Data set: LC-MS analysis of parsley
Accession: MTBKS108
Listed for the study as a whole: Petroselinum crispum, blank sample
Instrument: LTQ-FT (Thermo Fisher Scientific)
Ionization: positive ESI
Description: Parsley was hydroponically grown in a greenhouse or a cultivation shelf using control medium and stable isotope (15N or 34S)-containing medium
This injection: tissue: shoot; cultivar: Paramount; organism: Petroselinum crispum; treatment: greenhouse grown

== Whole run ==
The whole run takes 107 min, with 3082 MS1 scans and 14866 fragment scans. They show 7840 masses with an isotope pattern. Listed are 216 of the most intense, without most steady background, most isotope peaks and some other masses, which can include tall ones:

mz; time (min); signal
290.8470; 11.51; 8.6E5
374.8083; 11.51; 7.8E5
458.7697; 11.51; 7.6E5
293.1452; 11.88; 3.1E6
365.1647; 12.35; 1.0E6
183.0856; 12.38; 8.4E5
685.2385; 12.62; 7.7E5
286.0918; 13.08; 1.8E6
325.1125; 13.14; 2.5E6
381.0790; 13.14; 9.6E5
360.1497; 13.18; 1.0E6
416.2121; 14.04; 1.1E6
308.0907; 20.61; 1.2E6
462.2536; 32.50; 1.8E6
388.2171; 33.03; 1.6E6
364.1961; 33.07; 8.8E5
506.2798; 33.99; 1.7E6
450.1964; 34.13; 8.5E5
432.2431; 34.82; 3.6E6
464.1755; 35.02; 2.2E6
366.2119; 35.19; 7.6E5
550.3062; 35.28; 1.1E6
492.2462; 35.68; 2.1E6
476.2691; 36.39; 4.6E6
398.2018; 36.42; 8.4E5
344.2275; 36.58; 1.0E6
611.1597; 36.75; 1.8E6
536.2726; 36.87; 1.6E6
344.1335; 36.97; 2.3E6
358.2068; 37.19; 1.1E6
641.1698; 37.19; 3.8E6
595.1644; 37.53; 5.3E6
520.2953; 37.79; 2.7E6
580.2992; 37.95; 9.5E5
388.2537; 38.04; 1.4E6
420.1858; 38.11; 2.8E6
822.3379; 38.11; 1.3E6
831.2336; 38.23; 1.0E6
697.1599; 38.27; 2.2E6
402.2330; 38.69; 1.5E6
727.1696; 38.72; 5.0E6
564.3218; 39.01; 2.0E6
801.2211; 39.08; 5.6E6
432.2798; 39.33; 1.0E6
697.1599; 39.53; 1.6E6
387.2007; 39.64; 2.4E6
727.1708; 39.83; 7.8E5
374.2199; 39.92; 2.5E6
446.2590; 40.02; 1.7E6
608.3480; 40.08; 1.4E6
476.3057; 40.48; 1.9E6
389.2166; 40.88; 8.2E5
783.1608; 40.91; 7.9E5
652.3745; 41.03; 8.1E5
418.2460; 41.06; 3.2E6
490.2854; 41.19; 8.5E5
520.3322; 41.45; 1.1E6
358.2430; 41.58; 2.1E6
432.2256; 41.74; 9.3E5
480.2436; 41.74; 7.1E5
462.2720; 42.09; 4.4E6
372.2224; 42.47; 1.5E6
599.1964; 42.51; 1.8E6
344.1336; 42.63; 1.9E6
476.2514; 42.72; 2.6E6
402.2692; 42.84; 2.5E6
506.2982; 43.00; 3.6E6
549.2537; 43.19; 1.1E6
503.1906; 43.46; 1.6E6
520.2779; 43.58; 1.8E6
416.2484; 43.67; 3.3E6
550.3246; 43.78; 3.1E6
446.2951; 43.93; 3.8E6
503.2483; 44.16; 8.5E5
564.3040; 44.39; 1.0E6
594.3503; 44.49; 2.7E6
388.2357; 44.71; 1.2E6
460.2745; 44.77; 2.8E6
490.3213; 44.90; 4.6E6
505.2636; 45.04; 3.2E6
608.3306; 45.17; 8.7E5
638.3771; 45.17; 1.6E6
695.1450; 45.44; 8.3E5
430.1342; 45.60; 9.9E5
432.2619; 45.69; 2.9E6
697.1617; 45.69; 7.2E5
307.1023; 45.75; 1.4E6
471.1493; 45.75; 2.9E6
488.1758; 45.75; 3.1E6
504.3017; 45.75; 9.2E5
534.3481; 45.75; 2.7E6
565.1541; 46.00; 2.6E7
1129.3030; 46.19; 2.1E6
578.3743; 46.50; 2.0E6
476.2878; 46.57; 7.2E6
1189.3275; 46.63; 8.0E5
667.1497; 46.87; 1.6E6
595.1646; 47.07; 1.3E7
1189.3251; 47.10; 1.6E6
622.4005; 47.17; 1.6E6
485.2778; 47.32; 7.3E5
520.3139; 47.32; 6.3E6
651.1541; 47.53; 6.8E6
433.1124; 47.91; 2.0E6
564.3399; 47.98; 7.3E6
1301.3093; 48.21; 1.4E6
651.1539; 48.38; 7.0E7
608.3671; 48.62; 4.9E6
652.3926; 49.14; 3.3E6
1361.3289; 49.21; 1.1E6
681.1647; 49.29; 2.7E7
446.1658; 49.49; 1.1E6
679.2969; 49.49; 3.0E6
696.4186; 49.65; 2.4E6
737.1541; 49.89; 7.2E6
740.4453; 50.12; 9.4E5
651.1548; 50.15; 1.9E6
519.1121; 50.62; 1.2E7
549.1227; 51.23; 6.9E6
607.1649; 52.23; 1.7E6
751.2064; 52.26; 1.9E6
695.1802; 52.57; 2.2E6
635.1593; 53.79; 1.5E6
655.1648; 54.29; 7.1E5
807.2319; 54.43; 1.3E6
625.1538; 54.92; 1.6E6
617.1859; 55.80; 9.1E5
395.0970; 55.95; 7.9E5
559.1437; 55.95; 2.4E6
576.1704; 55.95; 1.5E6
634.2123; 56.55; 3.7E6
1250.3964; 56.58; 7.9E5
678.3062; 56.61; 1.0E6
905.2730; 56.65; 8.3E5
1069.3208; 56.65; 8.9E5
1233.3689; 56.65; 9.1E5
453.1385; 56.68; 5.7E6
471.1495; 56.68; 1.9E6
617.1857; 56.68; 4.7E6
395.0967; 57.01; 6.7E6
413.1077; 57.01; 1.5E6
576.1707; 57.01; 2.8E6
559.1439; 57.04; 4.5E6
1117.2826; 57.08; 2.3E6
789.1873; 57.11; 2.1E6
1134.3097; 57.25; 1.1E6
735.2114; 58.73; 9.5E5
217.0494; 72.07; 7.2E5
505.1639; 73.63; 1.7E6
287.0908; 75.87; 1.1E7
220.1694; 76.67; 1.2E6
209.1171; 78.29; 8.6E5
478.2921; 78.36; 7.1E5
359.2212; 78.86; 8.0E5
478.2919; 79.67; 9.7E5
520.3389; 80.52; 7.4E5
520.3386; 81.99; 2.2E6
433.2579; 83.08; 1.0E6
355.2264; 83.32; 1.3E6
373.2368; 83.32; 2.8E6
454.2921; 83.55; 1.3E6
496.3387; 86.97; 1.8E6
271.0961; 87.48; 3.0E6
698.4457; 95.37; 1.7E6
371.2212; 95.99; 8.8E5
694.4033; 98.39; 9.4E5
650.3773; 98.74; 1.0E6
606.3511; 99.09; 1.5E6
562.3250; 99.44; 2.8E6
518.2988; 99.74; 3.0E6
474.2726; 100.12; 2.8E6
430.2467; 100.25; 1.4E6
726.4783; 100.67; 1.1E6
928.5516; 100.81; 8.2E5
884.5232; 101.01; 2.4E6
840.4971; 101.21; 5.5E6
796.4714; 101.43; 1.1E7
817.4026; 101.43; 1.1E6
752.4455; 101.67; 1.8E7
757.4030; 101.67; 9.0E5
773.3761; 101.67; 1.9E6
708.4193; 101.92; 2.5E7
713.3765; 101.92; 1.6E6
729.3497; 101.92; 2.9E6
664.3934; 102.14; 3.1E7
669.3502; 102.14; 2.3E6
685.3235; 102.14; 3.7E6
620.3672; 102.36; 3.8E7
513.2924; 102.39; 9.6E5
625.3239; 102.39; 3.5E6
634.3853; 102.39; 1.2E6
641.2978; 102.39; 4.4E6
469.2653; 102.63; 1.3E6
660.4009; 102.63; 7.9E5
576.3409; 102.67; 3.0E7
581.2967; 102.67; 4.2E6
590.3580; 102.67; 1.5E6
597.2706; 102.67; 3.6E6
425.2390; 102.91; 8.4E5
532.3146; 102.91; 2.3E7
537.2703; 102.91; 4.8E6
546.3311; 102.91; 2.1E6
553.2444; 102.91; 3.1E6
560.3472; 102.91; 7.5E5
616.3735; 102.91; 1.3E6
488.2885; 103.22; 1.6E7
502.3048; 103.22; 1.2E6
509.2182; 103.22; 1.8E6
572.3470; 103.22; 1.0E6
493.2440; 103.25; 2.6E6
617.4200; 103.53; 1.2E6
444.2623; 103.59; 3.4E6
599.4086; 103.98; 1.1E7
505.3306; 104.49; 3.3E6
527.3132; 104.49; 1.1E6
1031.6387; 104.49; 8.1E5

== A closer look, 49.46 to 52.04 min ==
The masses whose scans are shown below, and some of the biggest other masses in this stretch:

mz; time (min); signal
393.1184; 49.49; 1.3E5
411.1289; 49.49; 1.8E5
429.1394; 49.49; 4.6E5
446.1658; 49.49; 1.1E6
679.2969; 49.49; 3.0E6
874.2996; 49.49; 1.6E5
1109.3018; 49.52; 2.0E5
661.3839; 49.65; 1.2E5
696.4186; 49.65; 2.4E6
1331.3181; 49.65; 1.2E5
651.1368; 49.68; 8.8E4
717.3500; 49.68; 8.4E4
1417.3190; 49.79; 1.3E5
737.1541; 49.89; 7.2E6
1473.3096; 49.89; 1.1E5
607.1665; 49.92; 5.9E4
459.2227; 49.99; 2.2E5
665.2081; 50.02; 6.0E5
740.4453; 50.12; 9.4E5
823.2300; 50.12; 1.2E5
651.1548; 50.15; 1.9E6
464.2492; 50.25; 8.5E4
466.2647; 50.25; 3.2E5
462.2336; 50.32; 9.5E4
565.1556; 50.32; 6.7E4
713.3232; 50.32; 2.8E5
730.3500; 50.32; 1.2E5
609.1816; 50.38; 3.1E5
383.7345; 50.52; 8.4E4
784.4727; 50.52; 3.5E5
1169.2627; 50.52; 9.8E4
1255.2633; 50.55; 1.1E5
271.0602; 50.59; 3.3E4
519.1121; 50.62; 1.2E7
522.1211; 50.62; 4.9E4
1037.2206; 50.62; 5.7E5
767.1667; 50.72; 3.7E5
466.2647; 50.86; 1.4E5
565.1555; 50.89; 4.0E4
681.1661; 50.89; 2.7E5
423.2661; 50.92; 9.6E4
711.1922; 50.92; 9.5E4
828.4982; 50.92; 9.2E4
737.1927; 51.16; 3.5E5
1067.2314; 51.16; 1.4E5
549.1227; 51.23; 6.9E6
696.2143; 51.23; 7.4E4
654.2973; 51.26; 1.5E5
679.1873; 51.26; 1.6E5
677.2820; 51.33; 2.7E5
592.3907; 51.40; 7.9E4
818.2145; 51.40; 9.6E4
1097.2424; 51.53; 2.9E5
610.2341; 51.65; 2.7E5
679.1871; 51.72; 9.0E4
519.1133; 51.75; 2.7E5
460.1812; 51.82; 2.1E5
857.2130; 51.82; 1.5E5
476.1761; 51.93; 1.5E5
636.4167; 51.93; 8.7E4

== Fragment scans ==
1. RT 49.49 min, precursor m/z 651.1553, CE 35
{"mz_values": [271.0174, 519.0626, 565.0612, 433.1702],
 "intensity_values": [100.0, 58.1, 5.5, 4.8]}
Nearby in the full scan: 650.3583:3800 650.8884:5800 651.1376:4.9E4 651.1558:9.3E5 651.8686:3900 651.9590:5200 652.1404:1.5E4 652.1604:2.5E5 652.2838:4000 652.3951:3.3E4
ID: Candidate ion formulas, none certain: C21H37N2O17P2+, score 0.44.

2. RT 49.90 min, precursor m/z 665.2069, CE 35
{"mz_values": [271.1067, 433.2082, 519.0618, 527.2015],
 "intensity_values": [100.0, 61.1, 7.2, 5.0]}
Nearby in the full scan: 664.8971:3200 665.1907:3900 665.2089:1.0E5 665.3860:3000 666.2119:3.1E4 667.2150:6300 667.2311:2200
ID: Candidate ion formulas, none certain: C42H31F2N2O2S+, score 0.28.

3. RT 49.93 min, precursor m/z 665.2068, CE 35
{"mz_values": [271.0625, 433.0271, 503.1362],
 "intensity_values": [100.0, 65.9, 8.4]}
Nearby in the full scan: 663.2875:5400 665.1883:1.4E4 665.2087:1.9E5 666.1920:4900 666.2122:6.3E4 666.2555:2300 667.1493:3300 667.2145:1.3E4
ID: Best ion formula, uncertain: C31H37O16+.

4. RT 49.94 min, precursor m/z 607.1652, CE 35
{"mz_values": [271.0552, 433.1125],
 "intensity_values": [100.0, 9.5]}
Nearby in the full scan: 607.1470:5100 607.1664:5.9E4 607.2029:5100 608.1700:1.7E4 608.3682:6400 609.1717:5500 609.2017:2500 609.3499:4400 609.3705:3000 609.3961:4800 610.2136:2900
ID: Best ion formula, uncertain: C28H31O15+. (p = 0.85).
Candidates for C28H30O15 [M+H]+, with the chance of each:
CC(=O)OC1C(Oc2cc(O)c3c(=O)cc(-c4ccc(O)cc4)oc3c2)OC(COC2OCC(O)(CO)C2O)C(O)C1O, p=0.18
6''-Acetylapiin, CC(=O)OCC1OC(Oc2cc(O)c3c(=O)cc(-c4ccc(O)cc4)oc3c2)C(OC2OCC(O)(CO)C2O)C(O)C1O, p=0.10
none of these, p=0.72

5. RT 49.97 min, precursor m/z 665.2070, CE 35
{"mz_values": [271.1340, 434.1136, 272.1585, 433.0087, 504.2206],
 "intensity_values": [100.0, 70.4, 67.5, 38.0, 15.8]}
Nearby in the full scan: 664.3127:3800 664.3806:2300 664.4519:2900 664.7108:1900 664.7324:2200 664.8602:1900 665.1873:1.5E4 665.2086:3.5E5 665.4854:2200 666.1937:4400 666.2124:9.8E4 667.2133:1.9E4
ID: Candidate ion formulas, none certain: C26H42N4O10PS2+, score 0.21.

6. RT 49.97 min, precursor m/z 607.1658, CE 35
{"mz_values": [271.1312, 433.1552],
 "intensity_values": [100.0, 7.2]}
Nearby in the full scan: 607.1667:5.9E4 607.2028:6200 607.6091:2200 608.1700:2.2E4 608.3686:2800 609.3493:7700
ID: Best ion formula, uncertain: C28H31O15+. This scan alone may not settle the call.

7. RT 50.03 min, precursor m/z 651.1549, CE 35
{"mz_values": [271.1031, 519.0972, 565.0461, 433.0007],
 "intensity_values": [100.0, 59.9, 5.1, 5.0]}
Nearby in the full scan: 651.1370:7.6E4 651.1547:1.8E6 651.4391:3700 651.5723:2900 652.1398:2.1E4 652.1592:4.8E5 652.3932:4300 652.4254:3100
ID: Candidate ion formulas, none certain: C23H32N4O16P+, score 0.14.

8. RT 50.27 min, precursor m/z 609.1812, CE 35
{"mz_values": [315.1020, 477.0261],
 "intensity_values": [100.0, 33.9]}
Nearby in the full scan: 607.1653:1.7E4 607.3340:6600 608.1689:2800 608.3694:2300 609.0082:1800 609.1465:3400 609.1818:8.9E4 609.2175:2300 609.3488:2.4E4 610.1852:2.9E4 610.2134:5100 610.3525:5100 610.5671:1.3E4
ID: Best ion formula, uncertain: C28H33O15+. (p = 0.89).
Candidates for C28H32O15 [M+H]+, with the chance of each:
Diosmin, COc1ccc(-c2cc(=O)c3c(O)cc(OC4OC(COC5OC(C)C(O)C(O)C5O)C(O)C(O)C4O)cc3o2)cc1O, p=0.26
none of these, p=0.74

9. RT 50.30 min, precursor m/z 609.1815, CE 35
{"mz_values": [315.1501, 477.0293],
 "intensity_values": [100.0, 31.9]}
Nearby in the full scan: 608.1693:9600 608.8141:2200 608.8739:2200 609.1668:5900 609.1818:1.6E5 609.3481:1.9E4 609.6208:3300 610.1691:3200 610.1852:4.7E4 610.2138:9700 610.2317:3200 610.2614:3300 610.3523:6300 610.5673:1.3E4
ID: Best ion formula, uncertain: C28H33O15+. This scan alone may not settle the call. Much of the strong signal is not assigned to this ion.

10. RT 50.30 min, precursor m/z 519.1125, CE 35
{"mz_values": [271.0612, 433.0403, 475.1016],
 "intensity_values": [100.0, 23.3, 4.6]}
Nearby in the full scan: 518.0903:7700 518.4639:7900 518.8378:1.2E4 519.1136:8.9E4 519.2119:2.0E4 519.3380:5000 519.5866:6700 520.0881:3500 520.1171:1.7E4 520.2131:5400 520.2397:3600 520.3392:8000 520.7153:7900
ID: Best ion formula, uncertain: C24H23O13+. (p = 0.64)

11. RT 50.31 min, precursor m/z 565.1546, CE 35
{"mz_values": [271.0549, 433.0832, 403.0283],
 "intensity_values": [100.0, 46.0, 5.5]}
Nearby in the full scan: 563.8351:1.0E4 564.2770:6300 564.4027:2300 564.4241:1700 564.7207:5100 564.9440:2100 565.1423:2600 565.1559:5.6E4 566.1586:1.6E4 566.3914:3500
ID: Best ion formula, uncertain: C26H29O14+. (p = 0.82).
Candidates, with the chance of each:
Apiin, O=c1cc(-c2ccc(O)cc2)oc2cc(OC3OC(CO)C(O)C(O)C3OC3OCC(O)(CO)C3O)cc(O)c12 as [M+H]+, p=0.45
Pelargonidin 3-lathyroside, OCC1OC(Oc2cc3c(O)cc(O)cc3[o+]c2-c2ccc(O)cc2)C(OC2OCC(O)C(O)C2O)C(O)C1O as [M]+, p=0.04
none of these, p=0.51

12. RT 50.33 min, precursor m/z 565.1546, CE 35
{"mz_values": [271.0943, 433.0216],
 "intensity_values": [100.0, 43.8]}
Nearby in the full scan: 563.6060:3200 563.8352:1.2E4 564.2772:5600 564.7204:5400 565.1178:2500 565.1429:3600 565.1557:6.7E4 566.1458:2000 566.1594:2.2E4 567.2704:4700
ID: Best ion formula, uncertain: C26H29O14+. This scan alone may not settle the call.

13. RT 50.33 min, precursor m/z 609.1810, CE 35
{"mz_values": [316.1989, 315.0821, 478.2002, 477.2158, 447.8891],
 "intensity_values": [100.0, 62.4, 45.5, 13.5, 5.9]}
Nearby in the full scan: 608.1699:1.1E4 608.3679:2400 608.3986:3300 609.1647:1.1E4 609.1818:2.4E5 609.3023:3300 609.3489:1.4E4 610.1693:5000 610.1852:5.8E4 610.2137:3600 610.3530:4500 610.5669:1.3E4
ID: Best ion formula, uncertain: C28H33O15+. This scan alone may not settle the call. Much of the strong signal is not assigned to this ion.

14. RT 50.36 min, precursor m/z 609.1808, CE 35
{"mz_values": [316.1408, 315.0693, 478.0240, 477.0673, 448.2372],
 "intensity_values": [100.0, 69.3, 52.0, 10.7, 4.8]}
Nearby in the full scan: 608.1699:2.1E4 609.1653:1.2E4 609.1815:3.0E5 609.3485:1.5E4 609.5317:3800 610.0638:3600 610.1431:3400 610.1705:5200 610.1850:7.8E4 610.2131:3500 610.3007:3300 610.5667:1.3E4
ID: Best ion formula, uncertain: C28H33O15+. This scan alone may not settle the call. Much of the strong signal is not assigned to this ion.

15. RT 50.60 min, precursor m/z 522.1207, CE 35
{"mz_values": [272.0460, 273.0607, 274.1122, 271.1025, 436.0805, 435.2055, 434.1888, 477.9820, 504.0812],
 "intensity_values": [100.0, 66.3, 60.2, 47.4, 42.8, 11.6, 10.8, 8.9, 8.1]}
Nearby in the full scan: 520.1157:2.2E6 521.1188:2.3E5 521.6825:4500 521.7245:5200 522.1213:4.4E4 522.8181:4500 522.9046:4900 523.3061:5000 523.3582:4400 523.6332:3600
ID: Candidate ion formulas, none certain: C19H28N3O10S2+, score 0.47.

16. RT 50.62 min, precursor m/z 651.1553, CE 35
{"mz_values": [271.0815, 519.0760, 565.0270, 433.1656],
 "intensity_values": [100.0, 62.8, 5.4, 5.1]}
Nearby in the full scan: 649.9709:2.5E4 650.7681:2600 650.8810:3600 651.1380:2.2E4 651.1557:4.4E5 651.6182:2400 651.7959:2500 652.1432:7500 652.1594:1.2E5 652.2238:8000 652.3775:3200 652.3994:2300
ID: Formula only (level 4): C29H30O17, [M+H]+.

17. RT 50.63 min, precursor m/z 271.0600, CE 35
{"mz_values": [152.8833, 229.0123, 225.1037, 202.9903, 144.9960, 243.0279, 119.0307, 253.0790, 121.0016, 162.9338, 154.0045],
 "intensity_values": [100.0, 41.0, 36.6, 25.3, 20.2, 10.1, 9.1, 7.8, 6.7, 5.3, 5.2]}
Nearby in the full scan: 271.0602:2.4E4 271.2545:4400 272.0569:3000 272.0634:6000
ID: Best ion formula, uncertain: C15H11O5+.

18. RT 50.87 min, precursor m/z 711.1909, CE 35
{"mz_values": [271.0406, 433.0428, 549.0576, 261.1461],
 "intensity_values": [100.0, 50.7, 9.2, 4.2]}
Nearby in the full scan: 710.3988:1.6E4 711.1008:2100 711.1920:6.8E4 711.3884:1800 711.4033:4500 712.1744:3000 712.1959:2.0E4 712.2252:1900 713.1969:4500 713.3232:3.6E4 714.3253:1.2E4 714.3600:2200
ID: Candidate ion formulas, none certain: C34H32N4NaO12+, score 0.13.

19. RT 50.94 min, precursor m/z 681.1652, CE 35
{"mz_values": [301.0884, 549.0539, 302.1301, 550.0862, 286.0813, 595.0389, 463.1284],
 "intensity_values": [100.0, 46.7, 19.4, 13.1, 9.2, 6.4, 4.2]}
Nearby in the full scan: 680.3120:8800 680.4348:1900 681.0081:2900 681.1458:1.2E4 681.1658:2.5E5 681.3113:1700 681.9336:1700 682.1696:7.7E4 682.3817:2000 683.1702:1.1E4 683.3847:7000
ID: Candidate ion formulas, none certain: C24H34N4O17P+, score 0.13.

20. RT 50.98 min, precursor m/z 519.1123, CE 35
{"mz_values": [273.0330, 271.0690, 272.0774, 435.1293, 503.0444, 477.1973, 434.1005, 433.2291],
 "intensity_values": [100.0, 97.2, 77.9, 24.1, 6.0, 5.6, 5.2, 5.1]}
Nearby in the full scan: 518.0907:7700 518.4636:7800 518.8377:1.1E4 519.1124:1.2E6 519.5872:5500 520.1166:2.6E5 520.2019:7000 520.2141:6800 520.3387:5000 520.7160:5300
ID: Candidate ion formulas, none certain: C18H24N4O12P+, score 0.09.

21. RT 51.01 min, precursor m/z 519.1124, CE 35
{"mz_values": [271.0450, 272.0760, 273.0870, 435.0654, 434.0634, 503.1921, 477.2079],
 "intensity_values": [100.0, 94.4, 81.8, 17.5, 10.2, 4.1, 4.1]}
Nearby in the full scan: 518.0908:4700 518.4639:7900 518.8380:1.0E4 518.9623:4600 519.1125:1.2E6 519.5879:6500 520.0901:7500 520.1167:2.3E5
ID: Candidate ion formulas, none certain: C18H24N4O12P+, score 0.14.

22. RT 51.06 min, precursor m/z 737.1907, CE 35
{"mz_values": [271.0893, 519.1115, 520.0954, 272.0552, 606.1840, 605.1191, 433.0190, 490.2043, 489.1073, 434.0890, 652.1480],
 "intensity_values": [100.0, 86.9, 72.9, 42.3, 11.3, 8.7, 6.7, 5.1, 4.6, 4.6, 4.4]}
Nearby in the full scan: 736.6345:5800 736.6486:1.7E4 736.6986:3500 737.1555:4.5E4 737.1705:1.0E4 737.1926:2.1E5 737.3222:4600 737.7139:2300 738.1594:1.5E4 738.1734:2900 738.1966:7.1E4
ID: Candidate ion formulas, none certain: C44H30N2NaO8+, score 0.09.

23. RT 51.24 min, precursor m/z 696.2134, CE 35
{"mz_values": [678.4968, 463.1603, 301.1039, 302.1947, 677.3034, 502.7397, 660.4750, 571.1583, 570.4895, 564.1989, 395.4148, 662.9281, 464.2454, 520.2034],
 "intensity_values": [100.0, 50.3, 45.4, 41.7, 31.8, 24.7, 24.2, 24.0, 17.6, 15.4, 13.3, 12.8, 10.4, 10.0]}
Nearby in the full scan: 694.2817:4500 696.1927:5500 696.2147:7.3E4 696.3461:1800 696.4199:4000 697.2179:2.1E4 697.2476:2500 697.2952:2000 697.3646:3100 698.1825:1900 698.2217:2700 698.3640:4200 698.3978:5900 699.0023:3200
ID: Best ion formula, uncertain: C31H38NO17+. Much of the strong signal is not assigned to this ion.

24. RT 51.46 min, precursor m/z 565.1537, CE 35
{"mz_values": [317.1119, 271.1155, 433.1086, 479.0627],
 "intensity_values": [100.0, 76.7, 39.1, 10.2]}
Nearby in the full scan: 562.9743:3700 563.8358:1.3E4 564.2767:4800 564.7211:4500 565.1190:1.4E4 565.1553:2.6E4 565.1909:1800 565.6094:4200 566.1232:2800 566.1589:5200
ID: Best ion formula, uncertain: C26H29O14+. This scan alone may not settle the call.

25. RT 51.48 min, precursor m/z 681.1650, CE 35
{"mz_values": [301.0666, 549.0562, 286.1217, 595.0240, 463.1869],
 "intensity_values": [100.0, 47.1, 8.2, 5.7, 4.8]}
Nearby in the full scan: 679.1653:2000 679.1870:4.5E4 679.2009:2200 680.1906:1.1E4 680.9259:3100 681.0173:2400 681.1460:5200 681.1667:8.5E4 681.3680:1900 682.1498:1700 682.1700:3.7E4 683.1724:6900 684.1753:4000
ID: Candidate ion formulas, none certain: C41H27F2N2O4S+, score 0.29.

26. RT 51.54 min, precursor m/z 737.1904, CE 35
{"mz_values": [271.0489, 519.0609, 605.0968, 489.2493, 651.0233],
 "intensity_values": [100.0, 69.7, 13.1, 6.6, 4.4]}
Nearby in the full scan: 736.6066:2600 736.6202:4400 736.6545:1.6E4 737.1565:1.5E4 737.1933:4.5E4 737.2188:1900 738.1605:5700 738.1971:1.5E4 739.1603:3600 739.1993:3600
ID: Candidate ion formulas, none certain: C27H38N4O18P+, score 0.10.

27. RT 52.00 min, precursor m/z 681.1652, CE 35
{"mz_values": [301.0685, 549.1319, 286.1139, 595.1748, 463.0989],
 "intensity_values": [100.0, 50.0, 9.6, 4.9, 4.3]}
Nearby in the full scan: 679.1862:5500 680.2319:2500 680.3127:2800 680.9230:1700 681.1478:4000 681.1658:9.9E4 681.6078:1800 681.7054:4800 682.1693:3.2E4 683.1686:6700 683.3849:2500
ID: Candidate ion formulas, none certain: C24H34N4O17P+, score 0.13.

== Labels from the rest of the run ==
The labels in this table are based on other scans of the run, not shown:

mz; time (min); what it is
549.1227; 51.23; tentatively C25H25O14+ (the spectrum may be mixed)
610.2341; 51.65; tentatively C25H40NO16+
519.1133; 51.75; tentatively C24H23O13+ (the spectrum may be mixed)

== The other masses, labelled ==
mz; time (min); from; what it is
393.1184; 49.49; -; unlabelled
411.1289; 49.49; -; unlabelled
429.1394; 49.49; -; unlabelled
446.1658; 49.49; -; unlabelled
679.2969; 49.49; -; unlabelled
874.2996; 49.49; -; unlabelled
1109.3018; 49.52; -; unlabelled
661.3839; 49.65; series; probably an ethoxylated polymer, one of a series 44.026 Da apart in neutral mass
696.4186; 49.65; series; probably an ethoxylated polymer, one of a series 44.026 Da apart in neutral mass
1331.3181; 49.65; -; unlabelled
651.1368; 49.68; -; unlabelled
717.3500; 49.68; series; probably an ethoxylated polymer, one of a series 44.026 Da apart in neutral mass
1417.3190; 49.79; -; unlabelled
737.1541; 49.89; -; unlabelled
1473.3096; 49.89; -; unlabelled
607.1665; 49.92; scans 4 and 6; tentatively C28H31O15+
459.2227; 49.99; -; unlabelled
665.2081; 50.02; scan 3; tentatively C31H37O16+
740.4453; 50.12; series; probably an ethoxylated polymer, one of a series 44.026 Da apart in neutral mass
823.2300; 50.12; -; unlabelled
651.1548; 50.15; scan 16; probably C29H30O17 [M+H]+
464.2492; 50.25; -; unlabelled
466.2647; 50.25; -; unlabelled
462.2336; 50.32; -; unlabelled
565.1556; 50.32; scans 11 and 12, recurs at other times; tentatively C26H29O14+ (perhaps background, or a peak's tail)
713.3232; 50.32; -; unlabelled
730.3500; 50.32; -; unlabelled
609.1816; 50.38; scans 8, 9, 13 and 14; tentatively C28H33O15+
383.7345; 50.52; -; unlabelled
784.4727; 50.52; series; probably an ethoxylated polymer, one of a series 44.026 Da apart in neutral mass
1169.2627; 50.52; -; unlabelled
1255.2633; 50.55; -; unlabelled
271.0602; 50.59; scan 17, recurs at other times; tentatively C15H11O5+ (perhaps background, or a peak's tail)
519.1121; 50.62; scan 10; tentatively C24H23O13+
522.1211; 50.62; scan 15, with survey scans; probably an isotope peak of 519.1121
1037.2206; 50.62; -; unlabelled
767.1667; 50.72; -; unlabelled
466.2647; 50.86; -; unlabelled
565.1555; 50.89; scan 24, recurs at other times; tentatively C26H29O14+ (perhaps background, or a peak's tail)
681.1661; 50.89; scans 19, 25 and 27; unlabelled
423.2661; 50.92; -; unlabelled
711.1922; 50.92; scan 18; unlabelled
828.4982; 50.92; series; probably an ethoxylated polymer, one of a series 44.026 Da apart in neutral mass
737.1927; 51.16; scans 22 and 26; unlabelled
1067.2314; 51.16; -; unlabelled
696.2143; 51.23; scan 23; tentatively C31H38NO17+ (the spectrum may be mixed)
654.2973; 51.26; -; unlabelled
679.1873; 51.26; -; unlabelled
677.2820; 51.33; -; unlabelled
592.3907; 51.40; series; probably an ethoxylated polymer, one of a series 44.026 Da apart in neutral mass
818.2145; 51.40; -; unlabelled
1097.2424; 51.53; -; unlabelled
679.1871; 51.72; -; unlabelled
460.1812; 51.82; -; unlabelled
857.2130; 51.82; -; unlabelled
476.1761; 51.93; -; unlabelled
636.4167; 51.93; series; probably an ethoxylated polymer, one of a series 44.026 Da apart in neutral mass